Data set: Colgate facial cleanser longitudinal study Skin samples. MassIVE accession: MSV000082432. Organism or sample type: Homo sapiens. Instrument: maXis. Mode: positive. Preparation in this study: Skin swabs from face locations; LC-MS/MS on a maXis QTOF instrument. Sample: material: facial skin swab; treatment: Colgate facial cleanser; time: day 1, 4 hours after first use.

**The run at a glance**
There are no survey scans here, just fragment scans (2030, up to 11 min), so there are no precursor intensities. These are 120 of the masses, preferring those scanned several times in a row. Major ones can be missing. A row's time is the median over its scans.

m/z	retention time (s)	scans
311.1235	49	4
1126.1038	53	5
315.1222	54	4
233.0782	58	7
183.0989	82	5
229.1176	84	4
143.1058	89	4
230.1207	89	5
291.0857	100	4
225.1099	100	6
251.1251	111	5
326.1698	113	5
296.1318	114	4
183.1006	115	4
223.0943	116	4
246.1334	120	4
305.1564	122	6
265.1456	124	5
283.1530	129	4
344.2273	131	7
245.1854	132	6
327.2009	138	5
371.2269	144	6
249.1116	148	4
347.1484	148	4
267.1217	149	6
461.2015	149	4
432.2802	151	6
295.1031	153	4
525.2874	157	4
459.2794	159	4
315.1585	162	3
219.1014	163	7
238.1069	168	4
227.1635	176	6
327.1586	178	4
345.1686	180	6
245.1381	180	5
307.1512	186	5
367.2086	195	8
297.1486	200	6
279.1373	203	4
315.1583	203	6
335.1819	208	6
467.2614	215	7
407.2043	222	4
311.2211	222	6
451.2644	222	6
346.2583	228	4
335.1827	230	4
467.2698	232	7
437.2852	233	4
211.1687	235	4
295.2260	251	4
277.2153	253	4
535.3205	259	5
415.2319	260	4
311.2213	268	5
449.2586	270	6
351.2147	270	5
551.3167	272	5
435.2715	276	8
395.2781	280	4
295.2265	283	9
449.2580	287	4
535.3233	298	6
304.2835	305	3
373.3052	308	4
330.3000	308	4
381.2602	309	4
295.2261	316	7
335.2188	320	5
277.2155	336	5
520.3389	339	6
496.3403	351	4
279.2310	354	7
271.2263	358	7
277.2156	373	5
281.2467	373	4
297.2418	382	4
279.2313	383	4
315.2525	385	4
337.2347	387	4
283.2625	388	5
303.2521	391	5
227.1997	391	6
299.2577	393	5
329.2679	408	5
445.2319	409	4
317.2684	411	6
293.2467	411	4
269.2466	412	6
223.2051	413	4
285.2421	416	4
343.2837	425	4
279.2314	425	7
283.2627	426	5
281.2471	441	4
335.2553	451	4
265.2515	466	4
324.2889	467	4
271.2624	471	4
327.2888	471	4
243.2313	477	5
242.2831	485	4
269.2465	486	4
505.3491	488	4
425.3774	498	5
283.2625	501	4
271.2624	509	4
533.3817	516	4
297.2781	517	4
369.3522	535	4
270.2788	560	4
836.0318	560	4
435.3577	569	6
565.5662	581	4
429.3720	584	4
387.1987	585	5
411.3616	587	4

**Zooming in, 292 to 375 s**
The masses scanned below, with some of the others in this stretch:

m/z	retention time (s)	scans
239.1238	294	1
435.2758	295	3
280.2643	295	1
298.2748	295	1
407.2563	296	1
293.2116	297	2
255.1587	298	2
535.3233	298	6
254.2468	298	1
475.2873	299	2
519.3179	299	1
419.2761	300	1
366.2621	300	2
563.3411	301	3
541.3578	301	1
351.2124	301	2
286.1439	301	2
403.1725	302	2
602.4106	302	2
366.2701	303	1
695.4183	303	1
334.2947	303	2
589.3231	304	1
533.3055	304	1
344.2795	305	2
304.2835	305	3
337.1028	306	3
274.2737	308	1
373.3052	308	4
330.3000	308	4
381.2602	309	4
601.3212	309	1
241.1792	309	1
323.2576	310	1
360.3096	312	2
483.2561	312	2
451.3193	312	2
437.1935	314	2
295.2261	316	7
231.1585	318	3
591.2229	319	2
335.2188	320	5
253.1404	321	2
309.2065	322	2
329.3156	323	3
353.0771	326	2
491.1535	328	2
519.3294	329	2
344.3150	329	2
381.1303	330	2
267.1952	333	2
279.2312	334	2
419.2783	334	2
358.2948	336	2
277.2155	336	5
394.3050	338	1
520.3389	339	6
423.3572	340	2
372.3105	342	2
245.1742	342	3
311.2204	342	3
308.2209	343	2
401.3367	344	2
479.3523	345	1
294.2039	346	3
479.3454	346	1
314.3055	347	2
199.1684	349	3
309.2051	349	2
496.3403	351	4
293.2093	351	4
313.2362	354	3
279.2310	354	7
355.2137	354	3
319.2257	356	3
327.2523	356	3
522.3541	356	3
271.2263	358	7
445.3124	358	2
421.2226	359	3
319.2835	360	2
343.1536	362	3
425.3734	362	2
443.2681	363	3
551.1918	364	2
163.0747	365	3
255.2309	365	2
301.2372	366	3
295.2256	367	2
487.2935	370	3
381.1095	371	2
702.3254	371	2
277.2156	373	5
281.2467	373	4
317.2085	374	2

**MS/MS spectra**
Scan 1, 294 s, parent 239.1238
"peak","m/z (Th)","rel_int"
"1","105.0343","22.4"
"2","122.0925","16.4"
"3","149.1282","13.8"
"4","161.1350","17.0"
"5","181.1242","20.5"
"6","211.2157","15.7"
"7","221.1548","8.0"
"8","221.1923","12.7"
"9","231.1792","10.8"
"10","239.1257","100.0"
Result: Best ion formula, uncertain: C11H20NaO4+. This scan alone may not settle the call.

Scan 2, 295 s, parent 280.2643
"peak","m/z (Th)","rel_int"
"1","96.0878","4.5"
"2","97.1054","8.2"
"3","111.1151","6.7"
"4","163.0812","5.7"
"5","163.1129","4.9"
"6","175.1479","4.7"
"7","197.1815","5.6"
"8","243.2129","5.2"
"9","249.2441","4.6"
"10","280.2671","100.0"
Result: No formula scored well. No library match.

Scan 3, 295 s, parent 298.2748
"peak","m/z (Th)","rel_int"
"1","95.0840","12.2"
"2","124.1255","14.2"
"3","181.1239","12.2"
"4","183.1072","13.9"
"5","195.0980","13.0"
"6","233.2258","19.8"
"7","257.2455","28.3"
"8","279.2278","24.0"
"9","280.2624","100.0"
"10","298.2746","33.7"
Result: Precursor loses H2O to 280.2624. Best ion formula, uncertain: C18H36NO2+. Confidence 0.87.

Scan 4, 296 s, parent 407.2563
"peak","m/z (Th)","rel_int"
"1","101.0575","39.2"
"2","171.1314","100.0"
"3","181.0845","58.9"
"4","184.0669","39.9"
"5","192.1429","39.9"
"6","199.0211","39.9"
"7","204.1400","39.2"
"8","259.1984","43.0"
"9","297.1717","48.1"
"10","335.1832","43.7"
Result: No formula scored well. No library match.

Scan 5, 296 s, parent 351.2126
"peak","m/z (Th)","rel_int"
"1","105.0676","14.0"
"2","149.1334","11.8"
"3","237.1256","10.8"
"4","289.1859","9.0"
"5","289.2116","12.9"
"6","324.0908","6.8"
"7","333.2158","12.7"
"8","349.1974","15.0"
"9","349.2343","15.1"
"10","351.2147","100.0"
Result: Best ion formula, uncertain: C20H31O5+. This scan alone may not settle the call.

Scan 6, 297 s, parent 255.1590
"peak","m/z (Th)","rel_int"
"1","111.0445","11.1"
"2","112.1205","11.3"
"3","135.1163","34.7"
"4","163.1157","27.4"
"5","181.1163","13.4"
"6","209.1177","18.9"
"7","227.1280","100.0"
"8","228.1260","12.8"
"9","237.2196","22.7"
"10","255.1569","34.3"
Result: Precursor loses C2H4 to 227.1280, C2H6O to 209.1177. Assigned product ions: 227.1280 C12H19O4+, 135.1163 C10H15+. Best ion formula, uncertain: C14H23O4+. Confidence 0.58.
Candidates for C14H22O4 [M+H]+, with the chance of each:
CCOC(=O)CC1(C)CCC2C1C(=O)OC2(C)C (10%)
CCOC(=O)CCC12CCC(C(=O)O)(CC1)CC2 (8%)
CCCCCC1CC(O)=CC(=O)C1C(=O)OCC (6%)
ethyl 2-hydroxy-4-oxo-6-pentylcyclohex-2-ene-1-carboxylate, CCCCCC1CC(=O)C=C(O)C1C(=O)OCC (5%)
other (71%)

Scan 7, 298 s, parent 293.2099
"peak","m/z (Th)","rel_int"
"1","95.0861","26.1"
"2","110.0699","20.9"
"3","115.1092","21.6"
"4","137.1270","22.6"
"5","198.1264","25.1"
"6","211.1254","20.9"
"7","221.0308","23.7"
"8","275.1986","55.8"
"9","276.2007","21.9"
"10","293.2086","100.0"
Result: Precursor loses H2O to 275.1986. Fragment formulas: 275.1986 C18H27O2+, 95.0861 C7H11+. Best ion formula, uncertain: C18H29O3+.

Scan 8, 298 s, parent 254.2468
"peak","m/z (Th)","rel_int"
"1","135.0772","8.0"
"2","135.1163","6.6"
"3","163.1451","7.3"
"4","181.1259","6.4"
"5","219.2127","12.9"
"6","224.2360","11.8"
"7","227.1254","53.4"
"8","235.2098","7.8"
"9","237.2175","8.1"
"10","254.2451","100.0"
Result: Precursor loses CH2O to 224.2360. Fragments: 224.2360 C15H30N+, 135.1163 C10H15+. Best ion formula, uncertain: C16H32NO+.

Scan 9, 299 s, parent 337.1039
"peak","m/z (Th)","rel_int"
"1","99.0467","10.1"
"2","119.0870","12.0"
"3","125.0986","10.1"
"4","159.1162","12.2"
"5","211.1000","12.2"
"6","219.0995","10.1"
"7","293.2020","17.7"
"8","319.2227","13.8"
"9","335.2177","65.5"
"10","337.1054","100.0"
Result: Ion formula C18H18NaO5+; adduct and structure open. This ion alone may not settle the call.

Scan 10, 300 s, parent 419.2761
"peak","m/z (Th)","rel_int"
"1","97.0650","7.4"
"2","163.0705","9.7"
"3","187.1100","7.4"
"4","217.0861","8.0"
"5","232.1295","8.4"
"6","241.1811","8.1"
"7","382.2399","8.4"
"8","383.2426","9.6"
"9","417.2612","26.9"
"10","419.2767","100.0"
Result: Best ion formula, uncertain: C25H39O5+. This scan alone may not settle the call.

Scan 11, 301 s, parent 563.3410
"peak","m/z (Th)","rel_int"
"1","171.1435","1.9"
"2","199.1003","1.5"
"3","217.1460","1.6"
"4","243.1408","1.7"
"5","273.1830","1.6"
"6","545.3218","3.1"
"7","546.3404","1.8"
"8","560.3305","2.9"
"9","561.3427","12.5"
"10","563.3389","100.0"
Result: Ion formula C26H52NaO11+; adduct and structure open. This ion alone may not settle the call.

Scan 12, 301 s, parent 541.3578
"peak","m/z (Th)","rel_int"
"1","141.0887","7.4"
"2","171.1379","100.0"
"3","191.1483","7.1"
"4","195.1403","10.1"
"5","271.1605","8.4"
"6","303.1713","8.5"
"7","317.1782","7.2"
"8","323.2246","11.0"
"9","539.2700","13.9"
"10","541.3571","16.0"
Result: Likely formula C26H52O11 ([M+H]+, ion C26H53O11+). This scan alone may not settle the call. Confidence 0.92.
Candidates for C26H52O11 [M+H]+, with the chance of each:
CCCCCCCC(=O)OCCOCCOCCOCCOCCOCCOCCOCCOCCO (46%)
CCCCC(CC)C(=O)OCCOCCOCCOCCOCCOCCOCCOCCOCCO (13%)
other (41%)

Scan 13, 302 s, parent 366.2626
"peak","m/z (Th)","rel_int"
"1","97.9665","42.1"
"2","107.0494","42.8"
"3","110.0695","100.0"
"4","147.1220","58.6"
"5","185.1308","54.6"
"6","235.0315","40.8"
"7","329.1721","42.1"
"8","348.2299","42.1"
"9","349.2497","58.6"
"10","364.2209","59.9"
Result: Small ions: 107.0494 C7H7O+. No formula scored well. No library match.

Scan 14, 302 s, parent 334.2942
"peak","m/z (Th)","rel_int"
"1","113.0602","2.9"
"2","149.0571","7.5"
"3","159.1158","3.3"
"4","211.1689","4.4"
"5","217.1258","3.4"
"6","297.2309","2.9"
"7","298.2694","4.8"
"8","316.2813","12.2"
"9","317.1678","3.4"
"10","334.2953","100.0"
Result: Precursor loses H2O to 316.2813. Ion formula C18H40NO4+; adduct and structure open. This scan alone may not settle the call.

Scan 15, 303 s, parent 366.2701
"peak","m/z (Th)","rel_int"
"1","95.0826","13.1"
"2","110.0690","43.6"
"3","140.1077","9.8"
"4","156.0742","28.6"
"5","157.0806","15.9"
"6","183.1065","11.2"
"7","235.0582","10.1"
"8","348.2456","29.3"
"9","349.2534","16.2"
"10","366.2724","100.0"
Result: Small ions: 140.1077 C8H14NO+. No formula scored well. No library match.

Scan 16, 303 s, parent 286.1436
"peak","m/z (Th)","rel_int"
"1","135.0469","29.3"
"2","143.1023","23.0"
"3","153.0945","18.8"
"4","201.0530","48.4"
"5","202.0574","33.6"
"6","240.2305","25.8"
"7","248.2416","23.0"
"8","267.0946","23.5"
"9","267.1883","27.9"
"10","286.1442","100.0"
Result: Tentatively Piperine, O=C(C=CC=Cc1ccc2c(c1)OCO2)N1CCCCC1 or a related isomer (C17H19NO3, [M+H]+). Some main peaks are unassigned, so the spectrum may be mixed.

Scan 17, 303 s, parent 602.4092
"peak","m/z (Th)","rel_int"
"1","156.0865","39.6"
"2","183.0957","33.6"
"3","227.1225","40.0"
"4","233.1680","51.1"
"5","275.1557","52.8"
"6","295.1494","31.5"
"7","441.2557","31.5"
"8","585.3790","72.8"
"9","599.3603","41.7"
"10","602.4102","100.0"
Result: Precursor loses NH3 to 585.3790. Ion formula C28H60NO12+; adduct and structure open. This scan alone may not settle the call.

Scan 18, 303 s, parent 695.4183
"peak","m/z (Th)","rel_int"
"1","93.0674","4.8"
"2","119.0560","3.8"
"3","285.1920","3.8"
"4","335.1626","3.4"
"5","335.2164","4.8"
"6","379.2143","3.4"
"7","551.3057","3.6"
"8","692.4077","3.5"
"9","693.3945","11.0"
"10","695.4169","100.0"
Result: Best ion formula, uncertain: C32H64NaO14+. This ion alone may not settle the call.

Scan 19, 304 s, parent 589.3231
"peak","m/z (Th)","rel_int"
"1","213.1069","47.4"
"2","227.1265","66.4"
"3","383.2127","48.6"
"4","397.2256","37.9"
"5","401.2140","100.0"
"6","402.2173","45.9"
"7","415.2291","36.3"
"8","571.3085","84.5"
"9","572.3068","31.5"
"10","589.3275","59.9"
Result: Precursor loses H2O to 571.3085. Formula candidates: C30H45N4O8+ 0.12. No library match.

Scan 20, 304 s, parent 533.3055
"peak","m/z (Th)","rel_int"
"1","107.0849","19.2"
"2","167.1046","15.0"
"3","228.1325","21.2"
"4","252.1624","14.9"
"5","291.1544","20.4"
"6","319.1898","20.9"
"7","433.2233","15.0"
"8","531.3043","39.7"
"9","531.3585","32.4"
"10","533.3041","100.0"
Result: Small ions: 107.0849 C8H11+. No formula scored well. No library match.

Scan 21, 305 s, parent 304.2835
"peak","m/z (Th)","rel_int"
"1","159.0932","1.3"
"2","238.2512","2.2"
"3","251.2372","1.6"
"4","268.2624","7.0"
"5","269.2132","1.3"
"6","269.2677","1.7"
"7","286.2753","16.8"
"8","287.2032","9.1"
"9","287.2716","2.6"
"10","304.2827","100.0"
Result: Precursor loses 2 H2O to 268.2624. Peaks explained: 268.2624 C17H34NO+, 238.2512 C16H32N+. Likely formula C17H37NO3 ([M+H]+, ion C17H38NO3+).

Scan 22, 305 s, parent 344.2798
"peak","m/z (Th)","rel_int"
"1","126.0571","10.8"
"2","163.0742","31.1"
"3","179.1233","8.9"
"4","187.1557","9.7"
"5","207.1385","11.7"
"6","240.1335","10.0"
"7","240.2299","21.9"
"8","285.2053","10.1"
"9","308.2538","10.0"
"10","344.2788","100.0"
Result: Precursor loses C3H9N to 285.2053. Peaks explained: 240.2299 C15H30NO+, 163.0742 C10H11O2+. Best ion formula, uncertain: C19H38NO4+.

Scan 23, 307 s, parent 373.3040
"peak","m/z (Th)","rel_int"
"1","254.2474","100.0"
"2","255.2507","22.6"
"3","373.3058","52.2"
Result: Tentatively CCCCCCCCCCCCCC(=O)NCCN(CCO)CC(=O)O or a related isomer (C20H40N2O4, [M+H]+). Confidence 0.60.

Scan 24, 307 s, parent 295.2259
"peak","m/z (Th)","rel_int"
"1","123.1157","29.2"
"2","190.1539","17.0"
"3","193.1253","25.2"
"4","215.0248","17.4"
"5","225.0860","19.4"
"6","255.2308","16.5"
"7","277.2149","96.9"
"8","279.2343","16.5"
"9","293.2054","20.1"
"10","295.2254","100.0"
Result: Precursor loses H2O to 277.2149. Ion formula C18H31O3+; adduct and structure open.

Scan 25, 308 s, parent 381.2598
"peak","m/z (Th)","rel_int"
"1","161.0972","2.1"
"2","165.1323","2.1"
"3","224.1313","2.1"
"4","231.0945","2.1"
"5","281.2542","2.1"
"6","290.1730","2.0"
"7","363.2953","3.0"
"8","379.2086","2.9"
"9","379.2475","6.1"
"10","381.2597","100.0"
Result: Best ion formula, uncertain: C22H37O5+. This scan alone may not settle the call.

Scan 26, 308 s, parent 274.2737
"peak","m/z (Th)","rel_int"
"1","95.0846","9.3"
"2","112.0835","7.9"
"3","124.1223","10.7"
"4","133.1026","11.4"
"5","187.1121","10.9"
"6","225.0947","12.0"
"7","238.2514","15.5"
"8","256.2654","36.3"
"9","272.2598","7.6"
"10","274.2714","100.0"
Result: Precursor loses 2 H2O to 238.2514. Assigned ions: 238.2514 C16H32N+, 95.0846 C7H11+. Best ion formula, uncertain: C16H36NO2+.

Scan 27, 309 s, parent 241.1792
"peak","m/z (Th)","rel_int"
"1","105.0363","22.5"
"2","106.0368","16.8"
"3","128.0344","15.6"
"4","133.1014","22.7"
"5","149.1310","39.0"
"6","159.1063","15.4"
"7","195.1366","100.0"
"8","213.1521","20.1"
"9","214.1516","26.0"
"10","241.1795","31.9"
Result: Precursor loses C2H6O to 195.1366. Best ion formula, uncertain: C14H25O3+. Confidence 0.64.

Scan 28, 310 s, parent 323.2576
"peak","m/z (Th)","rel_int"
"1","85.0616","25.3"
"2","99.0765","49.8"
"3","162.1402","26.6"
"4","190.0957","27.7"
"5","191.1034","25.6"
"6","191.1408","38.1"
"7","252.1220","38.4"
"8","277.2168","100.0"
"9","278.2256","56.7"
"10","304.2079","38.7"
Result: Precursor loses C2H6O to 277.2168. Ion formula C20H35O3+; adduct and structure open. Some main peaks are unassigned, so the spectrum may be mixed.

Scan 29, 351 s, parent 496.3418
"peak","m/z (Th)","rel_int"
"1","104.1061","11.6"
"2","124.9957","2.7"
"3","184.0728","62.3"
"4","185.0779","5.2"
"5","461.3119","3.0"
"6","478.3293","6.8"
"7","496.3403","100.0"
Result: Ion formula C24H51NO7P+; adduct and structure open. Confidence 0.99. Class: Glycerophospholipids.

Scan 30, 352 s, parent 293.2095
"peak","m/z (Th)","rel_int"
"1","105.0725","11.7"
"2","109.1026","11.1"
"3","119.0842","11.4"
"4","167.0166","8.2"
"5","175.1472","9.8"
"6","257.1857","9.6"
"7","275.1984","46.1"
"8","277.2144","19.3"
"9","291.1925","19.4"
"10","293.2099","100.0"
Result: Ion formula C16H30NaO3+; adduct and structure open. This ion alone may not settle the call. Confidence 0.96.

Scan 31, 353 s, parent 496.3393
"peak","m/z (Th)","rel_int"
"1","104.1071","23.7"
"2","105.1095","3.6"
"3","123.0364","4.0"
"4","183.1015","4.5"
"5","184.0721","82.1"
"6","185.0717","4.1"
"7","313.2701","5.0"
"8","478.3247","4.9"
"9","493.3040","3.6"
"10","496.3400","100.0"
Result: lysophosphatidylcholine; LPC 16:0; C24H50NO7P; [M+H]+. Branching and the place of the chain on the backbone are not determined.

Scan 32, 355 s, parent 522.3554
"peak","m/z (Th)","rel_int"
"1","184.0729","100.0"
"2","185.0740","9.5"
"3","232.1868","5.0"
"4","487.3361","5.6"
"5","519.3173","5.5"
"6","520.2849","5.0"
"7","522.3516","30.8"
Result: Ion formula C26H53NO7P+; adduct and structure open. Confidence 0.98. Class: Glycerophospholipids.

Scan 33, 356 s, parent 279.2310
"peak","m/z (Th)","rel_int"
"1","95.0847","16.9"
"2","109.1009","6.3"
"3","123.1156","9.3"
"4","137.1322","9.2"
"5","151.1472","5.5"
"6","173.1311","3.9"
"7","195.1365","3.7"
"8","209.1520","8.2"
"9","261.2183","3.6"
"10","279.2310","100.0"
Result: Tentative: FA 18:3 (C18H30O2, [M+H]+). Compound class: fatty acid.

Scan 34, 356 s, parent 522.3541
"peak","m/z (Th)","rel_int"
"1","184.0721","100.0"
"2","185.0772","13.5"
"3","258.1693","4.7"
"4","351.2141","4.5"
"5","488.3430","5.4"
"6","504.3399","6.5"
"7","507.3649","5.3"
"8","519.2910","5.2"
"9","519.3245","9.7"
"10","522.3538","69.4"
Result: Fragment formulas: 504.3399 C26H51NO6P+, 258.1693 C13H24NO4+, 184.0721 C5H15NO4P+. Ion formula C26H53NO7P+; adduct and structure open. Confidence 0.98. Class: Glycerophospholipids.

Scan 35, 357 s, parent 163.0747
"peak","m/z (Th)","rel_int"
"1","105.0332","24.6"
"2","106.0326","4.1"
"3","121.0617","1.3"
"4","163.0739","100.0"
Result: Ion formula C10H11O2+; adduct and structure open. May be an in-source fragment. Confidence 0.97.

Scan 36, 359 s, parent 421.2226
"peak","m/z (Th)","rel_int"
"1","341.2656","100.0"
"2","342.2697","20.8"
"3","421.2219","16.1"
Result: Likely formula C18H38O7S ([M+Na]+, ion C18H38NaO7S+). Confidence 0.99. Class: Organic sulfuric acids and derivatives.
Candidates for C18H38O7S [M+Na]+, with the chance of each:
2-[2-(2-dodecoxyethoxy)ethoxy]ethyl hydrogen sulfate, CCCCCCCCCCCCOCCOCCOCCOS(=O)(=O)O (46%)
other (54%)

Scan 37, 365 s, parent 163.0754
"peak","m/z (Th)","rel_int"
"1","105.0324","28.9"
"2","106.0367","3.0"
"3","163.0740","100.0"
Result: Ion formula C10H11O2+; adduct and structure open. May be an in-source fragment. Confidence 1.00.

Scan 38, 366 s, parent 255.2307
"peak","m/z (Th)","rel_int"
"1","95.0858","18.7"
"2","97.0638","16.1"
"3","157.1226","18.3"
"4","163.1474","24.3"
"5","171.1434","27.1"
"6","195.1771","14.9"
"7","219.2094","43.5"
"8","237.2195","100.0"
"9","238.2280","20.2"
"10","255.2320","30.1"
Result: Ion formula C16H31O2+; adduct and structure open. Confidence 1.00.

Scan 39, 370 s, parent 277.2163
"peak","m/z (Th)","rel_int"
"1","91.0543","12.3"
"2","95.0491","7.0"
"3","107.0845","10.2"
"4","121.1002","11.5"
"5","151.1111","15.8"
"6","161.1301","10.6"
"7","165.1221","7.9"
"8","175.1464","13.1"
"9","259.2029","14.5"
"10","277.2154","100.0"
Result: Ion formula C18H29O2+; adduct and structure open. Confidence 1.00.

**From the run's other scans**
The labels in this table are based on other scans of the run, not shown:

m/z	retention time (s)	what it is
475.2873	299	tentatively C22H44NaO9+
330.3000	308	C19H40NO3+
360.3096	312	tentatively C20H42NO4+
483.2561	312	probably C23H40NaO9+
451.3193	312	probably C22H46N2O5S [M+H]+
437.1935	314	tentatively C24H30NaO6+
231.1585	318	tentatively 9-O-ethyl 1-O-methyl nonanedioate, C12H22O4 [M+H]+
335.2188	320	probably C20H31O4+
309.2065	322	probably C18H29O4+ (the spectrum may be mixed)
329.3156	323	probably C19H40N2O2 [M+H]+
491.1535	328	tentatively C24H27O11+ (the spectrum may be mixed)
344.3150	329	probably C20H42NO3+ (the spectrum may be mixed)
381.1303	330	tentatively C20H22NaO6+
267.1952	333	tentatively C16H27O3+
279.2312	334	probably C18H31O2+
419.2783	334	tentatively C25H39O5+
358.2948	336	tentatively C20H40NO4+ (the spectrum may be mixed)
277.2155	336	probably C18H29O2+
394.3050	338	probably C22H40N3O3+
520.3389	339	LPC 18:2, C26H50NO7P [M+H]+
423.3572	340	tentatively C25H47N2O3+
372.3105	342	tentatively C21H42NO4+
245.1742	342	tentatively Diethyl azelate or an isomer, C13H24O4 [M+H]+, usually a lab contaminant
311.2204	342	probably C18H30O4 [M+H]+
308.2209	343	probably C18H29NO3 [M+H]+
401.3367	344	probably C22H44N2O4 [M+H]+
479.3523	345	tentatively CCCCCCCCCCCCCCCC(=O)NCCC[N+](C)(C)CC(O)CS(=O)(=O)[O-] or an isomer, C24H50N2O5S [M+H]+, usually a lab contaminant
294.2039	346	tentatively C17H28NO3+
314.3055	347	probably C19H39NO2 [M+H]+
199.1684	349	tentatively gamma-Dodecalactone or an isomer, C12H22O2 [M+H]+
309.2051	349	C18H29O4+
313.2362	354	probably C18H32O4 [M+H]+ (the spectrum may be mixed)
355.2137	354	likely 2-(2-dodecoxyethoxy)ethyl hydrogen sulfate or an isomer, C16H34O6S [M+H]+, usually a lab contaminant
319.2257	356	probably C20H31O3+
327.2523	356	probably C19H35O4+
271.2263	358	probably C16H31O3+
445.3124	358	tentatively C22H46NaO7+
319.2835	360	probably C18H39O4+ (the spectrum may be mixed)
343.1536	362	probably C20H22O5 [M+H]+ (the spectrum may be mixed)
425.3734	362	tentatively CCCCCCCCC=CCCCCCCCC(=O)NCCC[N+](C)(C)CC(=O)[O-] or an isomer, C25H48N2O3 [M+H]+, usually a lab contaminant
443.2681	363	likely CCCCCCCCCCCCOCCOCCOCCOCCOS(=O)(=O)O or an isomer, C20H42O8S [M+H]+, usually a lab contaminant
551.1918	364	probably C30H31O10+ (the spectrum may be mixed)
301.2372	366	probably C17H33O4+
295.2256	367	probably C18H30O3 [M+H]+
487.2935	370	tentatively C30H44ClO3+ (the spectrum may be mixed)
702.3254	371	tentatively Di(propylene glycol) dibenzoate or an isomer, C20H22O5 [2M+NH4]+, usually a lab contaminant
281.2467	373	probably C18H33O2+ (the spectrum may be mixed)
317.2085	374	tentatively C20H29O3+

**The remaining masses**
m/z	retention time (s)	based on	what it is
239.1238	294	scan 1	tentatively C11H20NaO4+
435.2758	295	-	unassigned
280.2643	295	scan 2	unassigned
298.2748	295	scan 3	tentatively C18H36NO2+
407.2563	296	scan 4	unassigned
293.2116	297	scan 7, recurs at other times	tentatively C18H29O3+ (perhaps background, or a peak's tail)
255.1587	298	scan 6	tentatively C14H23O4+
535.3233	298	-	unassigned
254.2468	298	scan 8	tentatively C16H32NO+
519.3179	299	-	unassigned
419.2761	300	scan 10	tentatively C25H39O5+
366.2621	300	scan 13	unassigned
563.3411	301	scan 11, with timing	probably [M+Na]+ of the molecule that gives 541.3578 (C26H52O11)
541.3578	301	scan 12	probably C26H52O11 [M+H]+
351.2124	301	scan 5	tentatively C20H31O5+
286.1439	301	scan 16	tentatively Piperine or an isomer, C17H19NO3 [M+H]+ (the spectrum may be mixed)
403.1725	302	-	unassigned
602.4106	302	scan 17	probably C28H60NO12+
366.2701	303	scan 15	unassigned
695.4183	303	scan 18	tentatively C32H64NaO14+
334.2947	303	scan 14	probably C18H40NO4+
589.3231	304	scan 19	unassigned
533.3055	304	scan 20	unassigned
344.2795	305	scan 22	tentatively C19H38NO4+
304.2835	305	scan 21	probably C17H37NO3 [M+H]+
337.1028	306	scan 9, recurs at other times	probably C18H18NaO5+ (perhaps background, or a peak's tail)
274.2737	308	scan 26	tentatively C16H36NO2+
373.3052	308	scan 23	tentatively CCCCCCCCCCCCCC(=O)NCCN(CCO)CC(=O)O or an isomer, C20H40N2O4 [M+H]+, usually a lab contaminant
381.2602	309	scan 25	tentatively C22H37O5+
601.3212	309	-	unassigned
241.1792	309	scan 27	tentatively C14H25O3+
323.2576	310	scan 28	probably C20H35O3+ (the spectrum may be mixed)
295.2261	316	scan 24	probably C18H31O3+
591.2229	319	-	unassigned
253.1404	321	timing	probably [M+Na]+ of the molecule that gives 231.1585 (tentatively 9-O-ethyl 1-O-methyl nonanedioate)
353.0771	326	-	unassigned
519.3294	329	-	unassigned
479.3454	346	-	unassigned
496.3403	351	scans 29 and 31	LPC 16:0, C24H50NO7P [M+H]+
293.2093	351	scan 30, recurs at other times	probably C16H30NaO3+ (perhaps background, or a peak's tail)
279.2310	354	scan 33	tentatively FA 18:3 or an isomer, C18H30O2 [M+H]+
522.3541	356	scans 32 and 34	C26H53NO7P+
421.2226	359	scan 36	probably C18H38O7S [M+Na]+
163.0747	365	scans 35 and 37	C10H11O2+
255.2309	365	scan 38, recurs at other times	C16H31O2+ (perhaps background, or a peak's tail)
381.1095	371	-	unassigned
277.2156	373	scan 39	C18H29O2+

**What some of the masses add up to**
- At 301 s, 2 masses probably come from one molecule, C26H52O11: 541.3578 [M+H]+ and 563.3411 [M+Na]+.
- At 318 s, 2 masses probably come from one molecule, tentatively 9-O-ethyl 1-O-methyl nonanedioate (C12H22O4): 231.1585 [M+H]+ and 253.1404 [M+Na]+.